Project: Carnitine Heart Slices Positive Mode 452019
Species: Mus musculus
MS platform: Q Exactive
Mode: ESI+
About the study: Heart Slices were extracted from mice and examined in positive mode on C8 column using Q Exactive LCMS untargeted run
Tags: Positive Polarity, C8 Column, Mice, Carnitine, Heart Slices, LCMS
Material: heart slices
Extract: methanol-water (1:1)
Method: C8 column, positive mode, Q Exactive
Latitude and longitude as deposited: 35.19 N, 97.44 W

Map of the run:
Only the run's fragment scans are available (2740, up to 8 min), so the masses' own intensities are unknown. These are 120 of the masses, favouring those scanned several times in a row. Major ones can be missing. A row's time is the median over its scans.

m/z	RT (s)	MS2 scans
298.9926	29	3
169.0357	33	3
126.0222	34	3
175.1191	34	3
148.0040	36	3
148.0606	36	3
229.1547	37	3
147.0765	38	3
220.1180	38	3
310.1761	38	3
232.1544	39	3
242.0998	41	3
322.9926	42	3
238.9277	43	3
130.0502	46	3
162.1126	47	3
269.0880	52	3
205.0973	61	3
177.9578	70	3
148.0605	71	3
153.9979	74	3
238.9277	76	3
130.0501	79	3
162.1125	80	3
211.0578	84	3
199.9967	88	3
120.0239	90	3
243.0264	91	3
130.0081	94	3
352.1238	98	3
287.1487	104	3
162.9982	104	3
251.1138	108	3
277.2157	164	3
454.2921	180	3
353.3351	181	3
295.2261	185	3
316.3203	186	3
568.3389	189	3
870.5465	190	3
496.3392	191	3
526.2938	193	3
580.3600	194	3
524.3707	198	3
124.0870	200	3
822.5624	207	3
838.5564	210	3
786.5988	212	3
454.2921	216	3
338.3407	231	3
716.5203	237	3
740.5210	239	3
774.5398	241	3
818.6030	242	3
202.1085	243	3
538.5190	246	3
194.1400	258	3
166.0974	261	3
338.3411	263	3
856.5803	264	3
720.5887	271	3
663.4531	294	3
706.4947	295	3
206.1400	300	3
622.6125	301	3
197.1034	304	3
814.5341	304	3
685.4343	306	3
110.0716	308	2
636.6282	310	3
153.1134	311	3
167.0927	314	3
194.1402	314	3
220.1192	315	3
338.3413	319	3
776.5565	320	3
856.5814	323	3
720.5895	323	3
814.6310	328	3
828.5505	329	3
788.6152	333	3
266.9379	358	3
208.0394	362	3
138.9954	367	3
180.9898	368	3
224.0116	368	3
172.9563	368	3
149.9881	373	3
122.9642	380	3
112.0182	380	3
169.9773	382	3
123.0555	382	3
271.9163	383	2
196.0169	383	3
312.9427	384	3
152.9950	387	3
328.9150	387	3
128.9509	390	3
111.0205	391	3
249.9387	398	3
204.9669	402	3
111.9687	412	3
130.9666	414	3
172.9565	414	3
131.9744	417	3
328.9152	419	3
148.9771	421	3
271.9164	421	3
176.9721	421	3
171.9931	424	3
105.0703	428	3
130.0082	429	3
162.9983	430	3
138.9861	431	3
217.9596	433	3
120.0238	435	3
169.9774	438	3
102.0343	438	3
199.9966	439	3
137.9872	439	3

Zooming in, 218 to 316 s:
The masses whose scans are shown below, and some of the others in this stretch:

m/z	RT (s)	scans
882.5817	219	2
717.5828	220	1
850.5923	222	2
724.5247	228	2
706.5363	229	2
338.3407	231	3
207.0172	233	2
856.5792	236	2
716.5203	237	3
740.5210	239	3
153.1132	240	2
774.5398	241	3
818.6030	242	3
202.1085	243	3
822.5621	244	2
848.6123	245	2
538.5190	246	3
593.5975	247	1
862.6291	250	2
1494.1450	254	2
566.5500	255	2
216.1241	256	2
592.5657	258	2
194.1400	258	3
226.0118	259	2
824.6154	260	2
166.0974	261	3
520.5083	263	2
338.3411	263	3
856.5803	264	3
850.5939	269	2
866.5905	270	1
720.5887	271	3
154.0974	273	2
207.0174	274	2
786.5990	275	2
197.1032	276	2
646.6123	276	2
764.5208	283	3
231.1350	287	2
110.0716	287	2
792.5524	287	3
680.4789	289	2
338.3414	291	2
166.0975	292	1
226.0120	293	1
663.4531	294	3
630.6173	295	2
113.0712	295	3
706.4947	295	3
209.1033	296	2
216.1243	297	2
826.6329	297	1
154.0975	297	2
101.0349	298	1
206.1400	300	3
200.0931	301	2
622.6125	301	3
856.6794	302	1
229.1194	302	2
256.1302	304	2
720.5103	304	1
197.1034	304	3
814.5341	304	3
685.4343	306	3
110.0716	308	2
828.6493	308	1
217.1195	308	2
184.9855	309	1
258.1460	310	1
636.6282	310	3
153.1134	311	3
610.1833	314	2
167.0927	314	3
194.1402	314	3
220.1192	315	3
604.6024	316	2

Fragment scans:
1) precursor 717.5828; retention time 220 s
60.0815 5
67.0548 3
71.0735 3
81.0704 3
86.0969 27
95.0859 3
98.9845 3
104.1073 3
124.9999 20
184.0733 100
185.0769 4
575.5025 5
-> By mass alone: 86.0969 C5H12N+, 60.0815 C3H10N+. No confident formula. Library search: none.

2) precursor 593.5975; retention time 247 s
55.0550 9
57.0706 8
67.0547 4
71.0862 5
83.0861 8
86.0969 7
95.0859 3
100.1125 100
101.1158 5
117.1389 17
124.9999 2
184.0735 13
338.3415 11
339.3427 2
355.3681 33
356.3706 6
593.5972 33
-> Tentatively N-[6-(hexadecanoylamino)hexyl]hexadecanamide, CCCCCCCCCCCCCCCC(=O)NCCCCCCNC(=O)CCCCCCCCCCCCCCC or a related isomer (C38H76N2O2, [M+H]+). Likely class: Fatty Acyls.
Fragment ions: 593.5972: C38H77N2O2+ (precursor); 355.3681: C22H47N2O+; 338.3415: C22H44NO+; 117.1389: C6H17N2+; 100.1125: C6H14N+; 86.0969: C5H12N+; 83.0861: C6H11+; 71.0862: C5H11+; 57.0706: C4H9+; 55.0550: C4H7+

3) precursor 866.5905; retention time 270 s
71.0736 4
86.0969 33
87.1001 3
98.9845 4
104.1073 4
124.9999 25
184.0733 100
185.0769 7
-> A weak lead: PC 40:6;O2, C48H84NO10P, [M+H]+.
Fragment ions: 184.0733: C5H15NO4P+; 124.9999: C2H6O4P+; 86.0969: C5H12N+

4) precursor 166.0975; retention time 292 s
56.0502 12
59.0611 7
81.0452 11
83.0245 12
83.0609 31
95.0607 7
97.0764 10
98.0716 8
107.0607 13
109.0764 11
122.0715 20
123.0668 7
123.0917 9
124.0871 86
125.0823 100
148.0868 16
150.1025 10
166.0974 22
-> Best ion formula, uncertain: C8H12N3O+.
Fragment ions: 166.0974: C8H12N3O+ (precursor); 148.0868: C8H10N3+ loss of H2O; 124.0871: C6H10N3+ loss of C2H2O; 123.0917: C7H11N2+ loss of HNCO; 122.0715: C6H8N3+ loss of C2H4O; 109.0764: C6H9N2+ loss of C2H3NO; 107.0607: C6H7N2+ loss of C2H5NO; 98.0716: C4H8N3+ loss of C4H4O; 97.0764: C5H9N2+ loss of C3H3NO; 95.0607: C5H7N2+ loss of C3H5NO; 83.0609: C4H7N2+ loss of C4H5NO; 83.0245: C3H3N2O+ loss of C5H9N; 81.0452: C4H5N2+ loss of C4H7NO; 59.0611: C2H7N2+ loss of C6H5NO; 56.0502: C3H6N+ loss of C5H6N2O

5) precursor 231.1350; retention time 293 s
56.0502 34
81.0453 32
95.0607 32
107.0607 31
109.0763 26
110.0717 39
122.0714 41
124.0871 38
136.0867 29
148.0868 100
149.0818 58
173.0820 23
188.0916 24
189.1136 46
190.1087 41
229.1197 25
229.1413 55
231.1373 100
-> Best ion formula, uncertain: C11H15N6+. This ion alone may not settle the call.
Fragment ions: 231.1373: C11H15N6+ (precursor); 190.1087: C9H12N5+ loss of C2H3N; 189.1136: C10H13N4+ loss of CH2N2; 173.0820: C9H9N4+ loss of C2H6N2; 149.0818: C7H9N4+ loss of C4H6N2; 148.0868: C8H10N3+ loss of C3H5N3; 136.0867: C7H10N3+ loss of C4H5N3; 124.0871: C6H10N3+ loss of C5H5N3; 122.0714: C6H8N3+ loss of C5H7N3; 110.0717: C5H8N3+ loss of C6H7N3; 109.0763: C6H9N2+ loss of C5H6N4; 107.0607: C6H7N2+ loss of C5H8N4; 95.0607: C5H7N2+ loss of C6H8N4; 81.0453: C4H5N2+ loss of C7H10N4; 56.0502: C3H6N+ loss of C8H9N5

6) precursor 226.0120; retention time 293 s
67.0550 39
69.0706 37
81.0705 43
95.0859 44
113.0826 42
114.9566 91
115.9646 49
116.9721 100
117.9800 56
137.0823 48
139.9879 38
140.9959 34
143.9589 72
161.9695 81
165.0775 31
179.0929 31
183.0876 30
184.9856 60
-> Reads as inorganic or metal-containing ion. This scan alone may not settle the call.

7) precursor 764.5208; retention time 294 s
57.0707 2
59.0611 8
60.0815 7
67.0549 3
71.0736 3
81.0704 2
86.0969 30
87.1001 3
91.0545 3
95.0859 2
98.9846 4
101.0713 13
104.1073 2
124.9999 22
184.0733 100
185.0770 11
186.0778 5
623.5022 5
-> Best ion formula, uncertain: C43H75NO8P+.
Fragment ions: 184.0733: C5H15NO4P+; 124.9999: C2H6O4P+; 86.0969: C5H12N+; 60.0815: C3H10N+

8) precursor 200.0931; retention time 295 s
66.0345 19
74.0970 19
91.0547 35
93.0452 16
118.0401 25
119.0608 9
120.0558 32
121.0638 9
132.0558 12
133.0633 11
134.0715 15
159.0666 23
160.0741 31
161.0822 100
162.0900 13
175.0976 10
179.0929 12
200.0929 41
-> Best ion formula, uncertain: C10H10N5+. This ion alone may not settle the call.
Fragment ions: 200.0929: C10H10N5+ (precursor); 161.0822: C8H9N4+ loss of C2HN; 160.0741: C8H8N4+•; 159.0666: C8H7N4+ loss of C2H3N; 134.0715: C7H8N3+ loss of C3H2N2; 133.0633: C7H7N3+•; 132.0558: C7H6N3+ loss of C3H4N2; 120.0558: C6H6N3+ loss of C4H4N2; 119.0608: C7H7N2+ loss of C3H3N3; 118.0401: C6H4N3+ loss of C4H6N2; 93.0452: C5H5N2+ loss of C5H5N3; 91.0547: C7H7+ loss of C3H3N5; 66.0345: C4H4N+ loss of C6H6N4

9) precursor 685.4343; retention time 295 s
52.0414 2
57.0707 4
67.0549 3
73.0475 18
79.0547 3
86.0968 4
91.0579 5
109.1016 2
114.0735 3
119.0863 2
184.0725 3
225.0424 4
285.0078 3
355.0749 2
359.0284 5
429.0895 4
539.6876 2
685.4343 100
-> Reads as siloxane background ion. This scan alone may not settle the call.

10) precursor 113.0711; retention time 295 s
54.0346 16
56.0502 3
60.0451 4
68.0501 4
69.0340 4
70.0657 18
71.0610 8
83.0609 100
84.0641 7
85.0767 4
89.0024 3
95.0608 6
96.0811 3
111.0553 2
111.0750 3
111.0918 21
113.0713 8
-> Ion C5H9N2O+, likely [M+H]+ of C5H8N2O; structure open.
Fragment ions: 113.0713: C5H9N2O+ (precursor); 95.0608: C5H7N2+ loss of H2O; 83.0609: C4H7N2+ loss of CH2O; 71.0610: C3H7N2+ loss of C2H2O; 70.0657: C4H8N+ loss of HNCO; 69.0340: C4H5O+ loss of CH4N2; 68.0501: C4H6N+ loss of CH3NO; 54.0346: C3H4N+ loss of C2H5NO
Structure candidates for C5H8N2O [M+H]+, most likely first: 0.05 2H-pyrimidin-1-ylmethanol, OCN1C=CC=NC1; 0.05 3-(2-oxoethylamino)propanenitrile, N#CCCNCC=O; 0.90 other

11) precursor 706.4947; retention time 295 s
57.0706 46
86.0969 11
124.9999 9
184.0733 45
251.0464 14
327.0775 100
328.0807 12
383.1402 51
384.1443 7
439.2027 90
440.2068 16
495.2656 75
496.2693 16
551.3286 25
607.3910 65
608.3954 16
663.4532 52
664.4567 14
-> By mass alone: 86.0969 C5H12N+, 57.0706 C4H9+. No confident formula. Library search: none.

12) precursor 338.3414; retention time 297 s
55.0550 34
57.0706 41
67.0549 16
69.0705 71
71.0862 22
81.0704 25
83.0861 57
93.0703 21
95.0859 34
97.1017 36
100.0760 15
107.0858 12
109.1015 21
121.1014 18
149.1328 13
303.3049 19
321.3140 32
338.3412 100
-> Ion C22H44NO+, likely [M+H]+ of C22H43NO; structure open. Likely class: Fatty Acyls.
Fragment ions: 338.3412: C22H44NO+ (precursor); 303.3049: C22H39+ loss of H2O + NH3; 149.1328: C11H17+; 121.1014: C9H13+; 109.1015: C8H13+; 107.0858: C8H11+; 100.0760: C5H10NO+; 97.1017: C7H13+; 95.0859: C7H11+; 93.0703: C7H9+; 83.0861: C6H11+; 81.0704: C6H9+; 71.0862: C5H11+; 69.0705: C5H9+; 67.0549: C5H7+; 57.0706: C4H9+; 55.0550: C4H7+

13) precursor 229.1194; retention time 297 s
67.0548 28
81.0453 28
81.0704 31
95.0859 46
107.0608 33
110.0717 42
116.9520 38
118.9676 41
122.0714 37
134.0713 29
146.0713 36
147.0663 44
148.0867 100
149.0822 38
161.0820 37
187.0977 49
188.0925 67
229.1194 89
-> Best ion formula, uncertain: C11H13N6+. The call may need more than this one scan.
Fragment ions: 229.1194: C11H13N6+ (precursor); 187.0977: C10H11N4+ loss of CH2N2; 161.0820: C8H9N4+ loss of C3H4N2; 149.0822: C7H9N4+ loss of C4H4N2; 148.0867: C8H10N3+ loss of C3H3N3; 147.0663: C7H7N4+ loss of C4H6N2; 146.0713: C8H8N3+ loss of C3H5N3; 134.0713: C7H8N3+ loss of C4H5N3; 122.0714: C6H8N3+ loss of C5H5N3; 110.0717: C5H8N3+ loss of C6H5N3; 107.0608: C6H7N2+ loss of C5H6N4; 95.0859: C7H11+ loss of C4H2N6; 81.0704: C6H9+ loss of C5H4N6; 81.0453: C4H5N2+ loss of C7H8N4; 67.0548: C5H7+ loss of C6H6N6

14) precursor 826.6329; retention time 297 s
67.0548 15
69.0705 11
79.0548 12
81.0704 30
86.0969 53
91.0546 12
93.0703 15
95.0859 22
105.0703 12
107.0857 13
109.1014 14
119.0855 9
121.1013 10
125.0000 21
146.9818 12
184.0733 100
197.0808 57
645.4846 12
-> By mass alone: 121.1013 C9H13+, 119.0855 C9H11+, 109.1014 C8H13+, 107.0857 C8H11+, 105.0703 C8H9+, 95.0859 C7H11+, 93.0703 C7H9+, 91.0546 C7H7+, 86.0969 C5H12N+, 81.0704 C6H9+, 79.0548 C6H7+, 69.0705 C5H9+, 67.0548 C5H7+. No confident formula. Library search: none.

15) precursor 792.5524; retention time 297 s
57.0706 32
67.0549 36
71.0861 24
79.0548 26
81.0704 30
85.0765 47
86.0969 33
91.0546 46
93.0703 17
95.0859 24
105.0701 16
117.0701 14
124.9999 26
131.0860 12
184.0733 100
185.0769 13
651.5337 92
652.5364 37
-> Best ion formula, uncertain: C45H79NO8P+.
Fragment ions: 184.0733: C5H15NO4P+; 131.0860: C10H11+; 124.9999: C2H6O4P+; 117.0701: C9H9+; 105.0701: C8H9+; 95.0859: C7H11+; 93.0703: C7H9+; 91.0546: C7H7+; 86.0969: C5H12N+; 81.0704: C6H9+; 79.0548: C6H7+; 71.0861: C5H11+; 67.0549: C5H7+; 57.0706: C4H9+

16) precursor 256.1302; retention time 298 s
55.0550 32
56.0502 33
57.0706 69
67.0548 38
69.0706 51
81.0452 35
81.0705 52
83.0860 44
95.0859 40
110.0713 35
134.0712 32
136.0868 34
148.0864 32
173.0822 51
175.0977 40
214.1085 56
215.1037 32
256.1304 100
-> By mass alone: 136.0868 C7H10N3+, 134.0712 C7H8N3+, 110.0713 C5H8N3+, 95.0859 C7H11+, 83.0860 C6H11+, 81.0705 C6H9+, 81.0452 C4H5N2+, 69.0706 C5H9+, 67.0548 C5H7+, 57.0706 C4H9+, 56.0502 C3H6N+, 55.0550 C4H7+. No confident formula. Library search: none.

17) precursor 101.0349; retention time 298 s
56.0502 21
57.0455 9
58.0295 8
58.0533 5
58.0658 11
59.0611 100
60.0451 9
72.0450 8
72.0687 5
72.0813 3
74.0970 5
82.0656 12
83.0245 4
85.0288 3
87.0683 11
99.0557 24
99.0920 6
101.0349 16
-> Ion C3H5N2O2+, likely [M+H]+ of C3H4N2O2; structure open. Some main peaks are unassigned, so the spectrum may be mixed.

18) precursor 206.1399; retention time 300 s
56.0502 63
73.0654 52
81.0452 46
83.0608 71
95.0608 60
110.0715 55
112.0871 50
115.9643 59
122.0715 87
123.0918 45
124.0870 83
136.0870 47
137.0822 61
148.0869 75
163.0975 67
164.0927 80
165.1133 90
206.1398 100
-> Best ion formula, uncertain: C10H16N5+.
Fragment ions: 206.1398: C10H16N5+ (precursor); 165.1133: C8H13N4+ loss of C2H3N; 164.0927: C7H10N5+ loss of C3H6; 163.0975: C8H11N4+ loss of C2H5N; 148.0869: C8H10N3+ loss of C2H6N2; 137.0822: C6H9N4+ loss of C4H7N; 136.0870: C7H10N3+ loss of C3H6N2; 124.0870: C6H10N3+ loss of C4H6N2; 123.0918: C7H11N2+ loss of C3H5N3; 122.0715: C6H8N3+ loss of C4H8N2; 112.0871: C5H10N3+ loss of C5H6N2; 110.0715: C5H8N3+ loss of C5H8N2; 95.0608: C5H7N2+ loss of C5H9N3; 83.0608: C4H7N2+ loss of C6H9N3; 81.0452: C4H5N2+ loss of C6H11N3; 56.0502: C3H6N+ loss of C7H10N4

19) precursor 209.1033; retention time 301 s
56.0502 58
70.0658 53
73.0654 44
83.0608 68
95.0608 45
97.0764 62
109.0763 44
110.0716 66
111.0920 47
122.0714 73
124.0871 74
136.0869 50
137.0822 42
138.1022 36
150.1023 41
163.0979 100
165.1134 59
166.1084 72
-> Best ion formula, uncertain: C9H13N4O2+. This scan alone may not settle the call.
Fragment ions: 165.1134: C8H13N4+ loss of CO2; 163.0979: C8H11N4+ loss of CH2O2; 150.1023: C8H12N3+ loss of CHNO2; 138.1022: C7H12N3+ loss of C2HNO2; 137.0822: C6H9N4+ loss of C3H4O2; 136.0869: C7H10N3+ loss of C2H3NO2; 124.0871: C6H10N3+ loss of C3H3NO2; 122.0714: C6H8N3+ loss of C3H5NO2; 111.0920: C6H11N2+ loss of C3H2N2O2; 110.0716: C5H8N3+ loss of C4H5NO2; 109.0763: C6H9N2+ loss of C3H4N2O2; 97.0764: C5H9N2+ loss of C4H4N2O2; 95.0608: C5H7N2+ loss of C4H6N2O2; 83.0608: C4H7N2+ loss of C5H6N2O2; 73.0654: C4H9O+ loss of C5H4N4O; 70.0658: C4H8N+ loss of C5H5N3O2; 56.0502: C3H6N+ loss of C6H7N3O2

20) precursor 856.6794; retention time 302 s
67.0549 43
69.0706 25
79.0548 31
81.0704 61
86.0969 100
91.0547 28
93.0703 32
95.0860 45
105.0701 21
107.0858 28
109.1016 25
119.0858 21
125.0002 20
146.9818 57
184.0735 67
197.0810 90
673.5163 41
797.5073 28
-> By mass alone: 119.0858 C9H11+, 109.1016 C8H13+, 107.0858 C8H11+, 105.0701 C8H9+, 95.0860 C7H11+, 93.0703 C7H9+, 91.0547 C7H7+, 86.0969 C5H12N+, 81.0704 C6H9+, 79.0548 C6H7+, 69.0706 C5H9+, 67.0549 C5H7+. No confident formula. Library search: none.

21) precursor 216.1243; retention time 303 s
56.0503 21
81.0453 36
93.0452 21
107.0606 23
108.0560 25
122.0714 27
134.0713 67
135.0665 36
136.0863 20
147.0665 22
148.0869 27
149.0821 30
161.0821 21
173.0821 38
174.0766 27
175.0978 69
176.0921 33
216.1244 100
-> Ion formula C11H14N5+; adduct and structure open. This scan alone may not settle the call.
Fragment ions: 216.1244: C11H14N5+ (precursor); 175.0978: C9H11N4+ loss of C2H3N; 173.0821: C9H9N4+ loss of C2H5N; 161.0821: C8H9N4+ loss of C3H5N; 149.0821: C7H9N4+ loss of C4H5N; 148.0869: C8H10N3+ loss of C3H4N2; 147.0665: C7H7N4+ loss of C4H7N; 135.0665: C6H7N4+ loss of C5H7N; 134.0713: C7H8N3+ loss of C4H6N2; 122.0714: C6H8N3+ loss of C5H6N2; 108.0560: C5H6N3+ loss of C6H8N2; 107.0606: C6H7N2+ loss of C5H7N3; 93.0452: C5H5N2+ loss of C6H9N3; 81.0453: C4H5N2+ loss of C7H9N3; 56.0503: C3H6N+ loss of C8H8N4

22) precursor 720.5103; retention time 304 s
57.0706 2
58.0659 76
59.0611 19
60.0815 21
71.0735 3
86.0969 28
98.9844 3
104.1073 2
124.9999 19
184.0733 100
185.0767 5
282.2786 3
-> By mass alone: 86.0969 C5H12N+, 60.0815 C3H10N+, 59.0611 C2H7N2+, 58.0659 C3H8N+. No confident formula. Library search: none.

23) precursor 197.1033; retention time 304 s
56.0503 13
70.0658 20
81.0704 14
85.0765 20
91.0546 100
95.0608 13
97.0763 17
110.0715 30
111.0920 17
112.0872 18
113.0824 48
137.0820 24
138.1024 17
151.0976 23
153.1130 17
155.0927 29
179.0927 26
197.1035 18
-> Ion C8H13N4O2+, likely [M+H]+ of C8H12N4O2; structure open. This scan alone may not settle the call.
Fragment ions: 197.1035: C8H13N4O2+ (precursor); 179.0927: C8H11N4O+ loss of H2O; 155.0927: C6H11N4O+ loss of C2H2O; 153.1130: C7H13N4+ loss of CO2; 151.0976: C7H11N4+ loss of CH2O2; 138.1024: C7H12N3+ loss of CHNO2; 137.0820: C6H9N4+ loss of C2H4O2; 113.0824: C4H9N4+ loss of C4H4O2; 112.0872: C5H10N3+ loss of C3H3NO2; 111.0920: C6H11N2+ loss of C2H2N2O2; 110.0715: C5H8N3+ loss of C3H5NO2; 97.0763: C5H9N2+ loss of C3H4N2O2; 95.0608: C5H7N2+ loss of C3H6N2O2; 85.0765: C4H9N2+ loss of C4H4N2O2; 81.0704: C6H9+ loss of C2H4N4O2; 70.0658: C4H8N+ loss of C4H5N3O2; 56.0503: C3H6N+ loss of C5H7N3O2

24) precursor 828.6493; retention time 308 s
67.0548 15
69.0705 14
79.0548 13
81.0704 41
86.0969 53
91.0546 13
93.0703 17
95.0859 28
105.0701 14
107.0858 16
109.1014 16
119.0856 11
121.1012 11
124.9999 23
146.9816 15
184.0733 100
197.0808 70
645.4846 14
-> Ion C47H91NO8P+, likely [M+H]+ of C47H90NO8P; structure open. This scan alone may not settle the call.
Fragment ions: 645.4846: C36H70O7P+ loss of C11H21NO; 197.0808: C10H13O4+; 184.0733: C5H15NO4P+; 124.9999: C2H6O4P+; 121.1012: C9H13+; 119.0856: C9H11+; 109.1014: C8H13+; 107.0858: C8H11+; 105.0701: C8H9+; 95.0859: C7H11+; 93.0703: C7H9+; 91.0546: C7H7+; 86.0969: C5H12N+; 81.0704: C6H9+; 79.0548: C6H7+; 69.0705: C5H9+; 67.0548: C5H7+

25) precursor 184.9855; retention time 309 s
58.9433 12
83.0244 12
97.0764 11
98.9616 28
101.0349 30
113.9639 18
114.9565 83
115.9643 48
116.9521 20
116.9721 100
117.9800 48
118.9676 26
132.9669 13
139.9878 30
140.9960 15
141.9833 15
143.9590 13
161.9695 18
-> Reads as inorganic or metal-containing ion.

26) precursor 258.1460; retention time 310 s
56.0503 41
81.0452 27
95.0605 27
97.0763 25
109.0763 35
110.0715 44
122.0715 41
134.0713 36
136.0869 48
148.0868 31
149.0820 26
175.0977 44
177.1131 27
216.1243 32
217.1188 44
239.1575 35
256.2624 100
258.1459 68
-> Best ion formula, uncertain: C12H16N7+. This ion alone may not settle the call.
Fragment ions: 258.1459: C12H16N7+ (precursor); 216.1243: C11H14N5+ loss of CH2N2; 175.0977: C9H11N4+ loss of C3H5N3; 149.0820: C7H9N4+ loss of C5H7N3; 148.0868: C8H10N3+ loss of C4H6N4; 136.0869: C7H10N3+ loss of C5H6N4; 134.0713: C7H8N3+ loss of C5H8N4; 122.0715: C6H8N3+ loss of C6H8N4; 110.0715: C5H8N3+ loss of C7H8N4; 109.0763: C6H9N2+ loss of C6H7N5; 97.0763: C5H9N2+ loss of C7H7N5; 95.0605: C5H7N2+ loss of C7H9N5; 81.0452: C4H5N2+ loss of C8H11N5; 56.0503: C3H6N+

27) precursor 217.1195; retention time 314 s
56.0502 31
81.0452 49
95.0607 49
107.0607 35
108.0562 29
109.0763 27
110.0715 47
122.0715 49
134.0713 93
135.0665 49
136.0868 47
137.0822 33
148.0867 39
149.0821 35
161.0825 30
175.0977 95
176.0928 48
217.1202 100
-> Best ion formula, uncertain: C10H13N6+.
Fragment ions: 217.1202: C10H13N6+ (precursor); 176.0928: C8H10N5+ loss of C2H3N; 175.0977: C9H11N4+ loss of CH2N2; 161.0825: C8H9N4+ loss of C2H4N2; 149.0821: C7H9N4+ loss of C3H4N2; 148.0867: C8H10N3+ loss of C2H3N3; 137.0822: C6H9N4+ loss of C4H4N2; 136.0868: C7H10N3+ loss of C3H3N3; 135.0665: C6H7N4+ loss of C4H6N2; 134.0713: C7H8N3+ loss of C3H5N3; 122.0715: C6H8N3+ loss of C4H5N3; 110.0715: C5H8N3+ loss of C5H5N3; 109.0763: C6H9N2+ loss of C4H4N4; 108.0562: C5H6N3+ loss of C5H7N3; 107.0607: C6H7N2+ loss of C4H6N4; 95.0607: C5H7N2+ loss of C5H6N4; 81.0452: C4H5N2+ loss of C6H8N4; 56.0502: C3H6N+ loss of C7H7N5

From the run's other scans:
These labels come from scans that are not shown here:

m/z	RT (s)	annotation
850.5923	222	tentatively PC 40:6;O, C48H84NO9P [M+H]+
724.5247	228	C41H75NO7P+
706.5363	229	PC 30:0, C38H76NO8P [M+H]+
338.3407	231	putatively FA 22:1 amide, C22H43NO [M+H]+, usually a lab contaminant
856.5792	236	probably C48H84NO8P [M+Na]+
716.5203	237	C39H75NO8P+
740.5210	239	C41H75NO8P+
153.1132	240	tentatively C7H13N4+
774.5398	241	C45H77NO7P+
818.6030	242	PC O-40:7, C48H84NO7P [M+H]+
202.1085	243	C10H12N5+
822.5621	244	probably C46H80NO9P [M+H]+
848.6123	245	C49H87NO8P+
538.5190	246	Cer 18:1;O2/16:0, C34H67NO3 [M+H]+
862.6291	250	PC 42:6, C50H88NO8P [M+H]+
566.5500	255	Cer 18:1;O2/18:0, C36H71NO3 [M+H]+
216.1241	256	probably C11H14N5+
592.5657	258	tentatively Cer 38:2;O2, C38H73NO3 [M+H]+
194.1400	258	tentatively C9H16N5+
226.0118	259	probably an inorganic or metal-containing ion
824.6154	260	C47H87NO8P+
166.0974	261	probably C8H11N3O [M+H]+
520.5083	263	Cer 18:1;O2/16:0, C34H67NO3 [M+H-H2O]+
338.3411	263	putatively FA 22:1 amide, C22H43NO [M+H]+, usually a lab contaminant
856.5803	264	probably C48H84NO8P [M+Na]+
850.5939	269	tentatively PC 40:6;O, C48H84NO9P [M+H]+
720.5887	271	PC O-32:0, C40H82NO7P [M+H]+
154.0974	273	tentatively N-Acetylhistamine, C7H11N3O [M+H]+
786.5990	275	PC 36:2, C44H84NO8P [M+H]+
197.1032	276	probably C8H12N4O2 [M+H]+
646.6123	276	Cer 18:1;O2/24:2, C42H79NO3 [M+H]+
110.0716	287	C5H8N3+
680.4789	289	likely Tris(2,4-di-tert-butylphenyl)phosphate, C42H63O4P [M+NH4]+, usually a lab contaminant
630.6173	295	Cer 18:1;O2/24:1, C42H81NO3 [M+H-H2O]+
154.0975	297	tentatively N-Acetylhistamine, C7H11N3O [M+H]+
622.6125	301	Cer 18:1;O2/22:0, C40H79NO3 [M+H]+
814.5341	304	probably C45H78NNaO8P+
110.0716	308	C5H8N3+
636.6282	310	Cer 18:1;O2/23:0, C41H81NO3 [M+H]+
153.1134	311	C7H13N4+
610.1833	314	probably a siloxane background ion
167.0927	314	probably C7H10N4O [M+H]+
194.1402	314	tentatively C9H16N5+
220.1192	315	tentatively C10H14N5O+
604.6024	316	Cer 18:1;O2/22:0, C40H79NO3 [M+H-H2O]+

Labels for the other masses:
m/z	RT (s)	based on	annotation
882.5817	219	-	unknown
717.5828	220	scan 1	unknown
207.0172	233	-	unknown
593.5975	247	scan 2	tentatively N-[6-(hexadecanoylamino)hexyl]hexadecanamide or an isomer, C38H76N2O2 [M+H]+, usually a lab contaminant
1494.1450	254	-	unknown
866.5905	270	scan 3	tentatively PC 40:6;O2, C48H84NO10P [M+H]+
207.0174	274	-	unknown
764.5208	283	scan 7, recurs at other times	tentatively C43H75NO8P+ (perhaps background, or a peak's tail)
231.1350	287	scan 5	tentatively C11H15N6+
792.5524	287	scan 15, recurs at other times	tentatively C45H79NO8P+ (perhaps background, or a peak's tail)
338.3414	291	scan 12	probably C22H43NO [M+H]+
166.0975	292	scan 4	tentatively C8H12N3O+
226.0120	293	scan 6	probably an inorganic or metal-containing ion
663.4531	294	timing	probably [M+H]+ of the molecule that gives 680.4789 (likely Tris(2,4-di-tert-butylphenyl)phosphate), usually a lab contaminant
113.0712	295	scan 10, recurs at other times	probably C5H8N2O [M+H]+ (perhaps background, or a peak's tail)
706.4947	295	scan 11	unknown
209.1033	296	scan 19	tentatively C9H13N4O2+
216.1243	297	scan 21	probably C11H14N5+
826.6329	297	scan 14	unknown
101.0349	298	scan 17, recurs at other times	probably C3H4N2O2 [M+H]+ (the spectrum may be mixed) (perhaps background, or a peak's tail)
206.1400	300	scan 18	tentatively C10H16N5+
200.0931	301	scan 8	tentatively C10H10N5+
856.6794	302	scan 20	unknown
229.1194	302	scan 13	tentatively C11H13N6+
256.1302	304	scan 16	unknown
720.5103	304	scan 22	unknown
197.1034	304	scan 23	probably C8H12N4O2 [M+H]+
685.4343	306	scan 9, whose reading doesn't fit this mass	unknown
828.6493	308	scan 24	probably C47H90NO8P [M+H]+
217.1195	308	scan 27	tentatively C10H13N6+
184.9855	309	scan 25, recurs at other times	probably an inorganic or metal-containing ion (perhaps background, or a peak's tail)
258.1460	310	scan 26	tentatively C12H16N7+

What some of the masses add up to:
- At 289 s, 2 masses probably come from one molecule, likely Tris(2,4-di-tert-butylphenyl)phosphate (C42H63O4P), usually a lab contaminant: 680.4789 [M+NH4]+ and 663.4531 [M+H]+.